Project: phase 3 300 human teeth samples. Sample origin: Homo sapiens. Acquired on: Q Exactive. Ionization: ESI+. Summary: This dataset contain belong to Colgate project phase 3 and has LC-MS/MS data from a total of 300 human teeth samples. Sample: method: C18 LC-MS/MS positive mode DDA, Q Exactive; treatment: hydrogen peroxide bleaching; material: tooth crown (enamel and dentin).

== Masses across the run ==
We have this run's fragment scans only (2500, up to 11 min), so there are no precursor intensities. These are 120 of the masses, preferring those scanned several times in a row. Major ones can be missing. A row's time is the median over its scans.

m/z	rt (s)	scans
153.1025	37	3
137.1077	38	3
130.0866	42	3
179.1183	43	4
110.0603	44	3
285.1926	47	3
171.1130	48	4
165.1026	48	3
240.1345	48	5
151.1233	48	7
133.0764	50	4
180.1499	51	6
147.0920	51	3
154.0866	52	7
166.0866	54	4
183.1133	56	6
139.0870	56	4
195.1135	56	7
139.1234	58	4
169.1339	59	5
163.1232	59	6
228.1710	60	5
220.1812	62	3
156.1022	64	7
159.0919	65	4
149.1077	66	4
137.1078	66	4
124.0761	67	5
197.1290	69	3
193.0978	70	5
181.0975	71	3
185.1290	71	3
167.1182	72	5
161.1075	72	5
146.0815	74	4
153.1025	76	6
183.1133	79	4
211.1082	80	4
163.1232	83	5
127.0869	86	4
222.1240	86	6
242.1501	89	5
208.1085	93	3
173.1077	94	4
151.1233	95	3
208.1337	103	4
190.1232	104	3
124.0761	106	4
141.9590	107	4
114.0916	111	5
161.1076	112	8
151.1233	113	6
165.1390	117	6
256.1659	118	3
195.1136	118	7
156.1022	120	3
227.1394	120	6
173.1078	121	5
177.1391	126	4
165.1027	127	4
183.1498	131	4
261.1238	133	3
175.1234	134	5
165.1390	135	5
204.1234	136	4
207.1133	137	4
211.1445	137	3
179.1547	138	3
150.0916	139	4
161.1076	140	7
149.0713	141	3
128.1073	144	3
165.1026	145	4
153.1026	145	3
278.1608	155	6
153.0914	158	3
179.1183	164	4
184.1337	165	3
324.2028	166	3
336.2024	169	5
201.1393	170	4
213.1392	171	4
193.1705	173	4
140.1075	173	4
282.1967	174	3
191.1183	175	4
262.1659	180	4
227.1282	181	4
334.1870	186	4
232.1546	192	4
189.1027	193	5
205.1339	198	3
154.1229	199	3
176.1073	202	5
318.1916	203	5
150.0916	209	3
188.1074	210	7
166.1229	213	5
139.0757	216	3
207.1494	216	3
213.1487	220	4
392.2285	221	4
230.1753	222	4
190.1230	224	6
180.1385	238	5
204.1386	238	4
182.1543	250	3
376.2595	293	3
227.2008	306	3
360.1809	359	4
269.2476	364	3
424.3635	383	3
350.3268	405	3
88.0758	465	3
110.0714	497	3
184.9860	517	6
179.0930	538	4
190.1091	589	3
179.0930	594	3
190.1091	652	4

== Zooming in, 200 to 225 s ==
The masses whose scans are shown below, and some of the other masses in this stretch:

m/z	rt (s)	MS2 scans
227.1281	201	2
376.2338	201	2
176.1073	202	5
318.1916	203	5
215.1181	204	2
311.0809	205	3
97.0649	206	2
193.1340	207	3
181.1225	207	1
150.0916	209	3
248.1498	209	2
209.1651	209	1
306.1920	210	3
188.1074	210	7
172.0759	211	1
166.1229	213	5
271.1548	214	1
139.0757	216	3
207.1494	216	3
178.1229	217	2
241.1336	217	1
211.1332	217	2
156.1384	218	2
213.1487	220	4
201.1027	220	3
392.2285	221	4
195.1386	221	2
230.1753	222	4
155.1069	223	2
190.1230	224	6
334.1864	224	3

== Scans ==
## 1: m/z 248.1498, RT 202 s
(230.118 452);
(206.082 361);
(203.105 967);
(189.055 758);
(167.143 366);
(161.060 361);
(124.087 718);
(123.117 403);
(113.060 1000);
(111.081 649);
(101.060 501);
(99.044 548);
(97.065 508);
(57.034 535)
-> Ion formula probably C11H22NO5+. (p = 0.52).
Annotated peaks: 57.034: C3H5O+; 97.065: C6H9O+; 99.044: C5H7O2+; 101.060: C5H9O2+; 111.081: C7H11O+; 113.060: C6H9O2+; 123.117: C9H15+

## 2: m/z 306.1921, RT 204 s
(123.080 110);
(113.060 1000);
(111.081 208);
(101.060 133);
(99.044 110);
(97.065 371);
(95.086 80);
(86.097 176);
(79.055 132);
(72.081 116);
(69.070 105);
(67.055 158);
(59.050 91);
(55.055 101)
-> Ion C14H28NO6+, likely [M+NH4]+ of C14H24O6; structure open. This scan alone may not settle the call. (p = 0.73).
Annotated peaks: 55.055: C4H7+; 59.050: C3H7O+; 67.055: C5H7+; 69.070: C5H9+; 79.055: C6H7+; 95.086: C7H11+; 97.065: C6H9O+; 99.044: C5H7O2+; 101.060: C5H9O2+; 111.081: C7H11O+; 113.060: C6H9O2+; 123.080: C8H11O+

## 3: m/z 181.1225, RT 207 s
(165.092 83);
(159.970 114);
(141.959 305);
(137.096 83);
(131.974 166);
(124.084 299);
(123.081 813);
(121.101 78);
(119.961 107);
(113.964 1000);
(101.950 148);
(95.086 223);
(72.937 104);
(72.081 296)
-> The ion is C11H17O2+. This scan alone may not settle the call. Much of the strong signal is not assigned to this ion.

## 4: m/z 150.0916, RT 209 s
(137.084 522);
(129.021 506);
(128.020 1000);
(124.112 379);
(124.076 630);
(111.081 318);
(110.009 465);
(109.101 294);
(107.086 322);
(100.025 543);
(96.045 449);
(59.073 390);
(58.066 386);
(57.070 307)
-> The ion is C9H12NO+. (p = 0.93).
Annotated peaks: 57.070: C4H9+ (C5H3NO lost); 58.066: C3H8N+ (C6H4O lost); 96.045: C5H6NO+ (C4H6 lost); 107.086: C8H11+ (HNCO lost); 111.081: C7H11O+ (C2HN lost); 124.076: C7H10NO+ (C2H2 lost); 137.084: C8H11NO+•

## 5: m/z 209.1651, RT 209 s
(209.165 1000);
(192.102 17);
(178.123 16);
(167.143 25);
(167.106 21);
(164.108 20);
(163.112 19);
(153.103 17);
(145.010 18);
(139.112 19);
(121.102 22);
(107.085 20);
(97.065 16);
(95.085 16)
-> Ion formula probably C12H21N2O+. (p = 0.82).
Annotated peaks: 95.085: C7H11+; 97.065: C6H9O+; 107.085: C8H11+; 121.102: C9H13+ (C3H8N2O lost); 139.112: C9H15O+ (C3H6N2 lost); 153.103: C8H13N2O+ (C4H8 lost); 163.112: C11H15O+ (CH6N2 lost); 164.108: C10H14NO+ (C2H7N lost); 167.143: C11H19O+ (CH2N2 lost); 178.123: C11H16NO+ (CH5N lost); 209.165: C12H21N2O+ (precursor)

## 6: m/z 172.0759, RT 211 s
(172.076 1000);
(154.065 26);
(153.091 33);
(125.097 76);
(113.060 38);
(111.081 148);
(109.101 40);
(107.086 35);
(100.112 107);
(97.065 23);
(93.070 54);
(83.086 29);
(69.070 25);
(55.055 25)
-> The ion is C11H10NO+. Another ion of the same compound would help confirm this.

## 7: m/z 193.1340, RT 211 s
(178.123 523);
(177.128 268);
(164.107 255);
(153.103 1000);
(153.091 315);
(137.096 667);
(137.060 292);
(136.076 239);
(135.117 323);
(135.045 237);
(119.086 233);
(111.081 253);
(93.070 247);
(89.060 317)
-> Ion formula probably C11H17N2O+. This scan alone may not settle the call. (p = 0.73).
Annotated peaks: 93.070: C7H9+; 111.081: C7H11O+ (C4H6N2 lost); 119.086: C9H11+ (C2H6N2O lost); 135.117: C10H15+ (CH2N2O lost); 136.076: C8H10NO+ (C3H7N lost); 137.096: C9H13O+ (C2H4N2 lost); 153.103: C8H13N2O+ (C3H4 lost); 164.107: C10H14NO+ (CH3N lost)

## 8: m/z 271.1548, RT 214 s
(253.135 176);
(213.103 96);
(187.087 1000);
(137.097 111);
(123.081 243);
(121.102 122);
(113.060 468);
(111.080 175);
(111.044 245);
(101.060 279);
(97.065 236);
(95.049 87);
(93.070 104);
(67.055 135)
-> Ion C14H23O5+, likely [M+H]+ of C14H22O5; structure open. This scan alone may not settle the call. (p = 0.87).
Annotated peaks: 67.055: C5H7+; 93.070: C7H9+; 95.049: C6H7O+; 97.065: C6H9O+; 101.060: C5H9O2+; 111.044: C6H7O2+; 111.080: C7H11O+; 113.060: C6H9O2+; 121.102: C9H13+; 123.081: C8H11O+; 137.097: C9H13O+

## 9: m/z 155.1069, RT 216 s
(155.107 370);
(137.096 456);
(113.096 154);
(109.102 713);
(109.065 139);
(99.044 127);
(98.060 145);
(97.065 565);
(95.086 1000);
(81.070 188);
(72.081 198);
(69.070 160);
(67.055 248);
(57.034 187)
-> Precursor loses H2O to 137.096, C2H2O to 113.096, CH2O2 to 109.102, C2H4O2 to 95.086. Small ions: 137.096 C9H13O+, 113.096 C7H13O+, 109.102 C8H13+, 109.065 C7H9O+, 99.044 C5H7O2+, 98.060 C5H8NO+, 97.065 C6H9O+, 95.086 C7H11+, 81.070 C6H9+, 69.070 C5H9+, 67.055 C5H7+, 57.034 C3H5O+.

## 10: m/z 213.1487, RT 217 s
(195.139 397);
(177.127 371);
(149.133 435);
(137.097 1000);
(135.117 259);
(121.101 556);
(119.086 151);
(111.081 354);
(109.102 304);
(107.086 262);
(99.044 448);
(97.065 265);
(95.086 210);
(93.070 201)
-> Precursor loses H2O to 195.139, 2 H2O to 177.127, CH2O2 + H2O to 149.133. Small ions: 149.133 C11H17+, 137.097 C9H13O+, 135.117 C10H15+, 121.101 C9H13+, 111.081 C7H11O+, 109.102 C8H13+, 107.086 C8H11+, 99.044 C5H7O2+, 97.065 C6H9O+, 95.086 C7H11+, 93.070 C7H9+.

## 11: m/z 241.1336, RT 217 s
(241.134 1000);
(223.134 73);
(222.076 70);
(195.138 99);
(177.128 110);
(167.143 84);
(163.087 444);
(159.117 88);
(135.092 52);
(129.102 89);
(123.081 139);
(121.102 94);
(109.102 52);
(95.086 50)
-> Ion C15H17N2O+, likely [M+H]+ of C15H16N2O; structure open. (p = 0.88).
Annotated peaks: 95.086: C7H11+; 109.102: C8H13+; 121.102: C9H13+; 123.081: C8H11O+; 135.092: C8H11N2+; 159.117: C12H15+ (C3H2N2O lost); 163.087: C9H11N2O+ (C6H6 lost); 241.134: C15H17N2O+ (precursor)

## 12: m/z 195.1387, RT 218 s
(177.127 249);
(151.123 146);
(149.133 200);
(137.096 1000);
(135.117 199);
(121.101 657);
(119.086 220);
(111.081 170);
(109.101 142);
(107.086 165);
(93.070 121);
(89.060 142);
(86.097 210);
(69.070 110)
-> Precursor loses CH2O2 to 149.133, C2H4O2 to 135.117. Small ions: 151.123 C9H15N2+, 149.133 C11H17+, 137.096 C9H13O+, 135.117 C10H15+, 121.101 C9H13+, 119.086 C9H11+, 111.081 C7H11O+, 109.101 C8H13+, 107.086 C8H11+, 93.070 C7H9+, 89.060 C4H9O2+, 86.097 C5H12N+, 69.070 C5H9+.

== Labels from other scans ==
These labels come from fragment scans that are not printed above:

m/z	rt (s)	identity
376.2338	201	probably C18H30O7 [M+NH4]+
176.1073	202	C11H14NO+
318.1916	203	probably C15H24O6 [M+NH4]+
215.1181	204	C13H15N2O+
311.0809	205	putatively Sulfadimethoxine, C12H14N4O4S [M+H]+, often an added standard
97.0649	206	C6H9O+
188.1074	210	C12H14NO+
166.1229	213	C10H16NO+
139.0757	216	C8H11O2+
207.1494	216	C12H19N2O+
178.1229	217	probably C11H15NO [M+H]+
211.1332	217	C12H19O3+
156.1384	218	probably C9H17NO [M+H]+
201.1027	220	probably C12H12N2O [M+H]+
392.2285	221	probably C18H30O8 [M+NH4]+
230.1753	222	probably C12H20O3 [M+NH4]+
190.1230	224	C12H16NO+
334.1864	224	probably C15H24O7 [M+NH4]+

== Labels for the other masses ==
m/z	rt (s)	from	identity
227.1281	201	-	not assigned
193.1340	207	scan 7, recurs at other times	tentatively C11H17N2O+ (perhaps background, or a peak's tail)
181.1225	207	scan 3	probably C11H17O2+ (the spectrum may be mixed)
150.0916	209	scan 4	C9H12NO+
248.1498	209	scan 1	tentatively C11H22NO5+
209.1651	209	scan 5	tentatively C12H21N2O+
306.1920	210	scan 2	probably C14H24O6 [M+NH4]+
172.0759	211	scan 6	probably C11H10NO+
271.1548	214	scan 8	probably C14H22O5 [M+H]+
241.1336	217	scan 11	probably C15H16N2O [M+H]+
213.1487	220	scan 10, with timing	probably [M+H]+ of the molecule that gives 230.1753 (C12H20O3)
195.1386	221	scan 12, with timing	probably [M+H-H2O]+ of the molecule that gives 230.1753 (C12H20O3)
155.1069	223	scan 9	not assigned

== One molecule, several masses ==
- At 222 s, 3 masses probably come from one molecule, C12H20O3: 230.1753 [M+NH4]+, 213.1487 [M+H]+ and 195.1386 [M+H-H2O]+.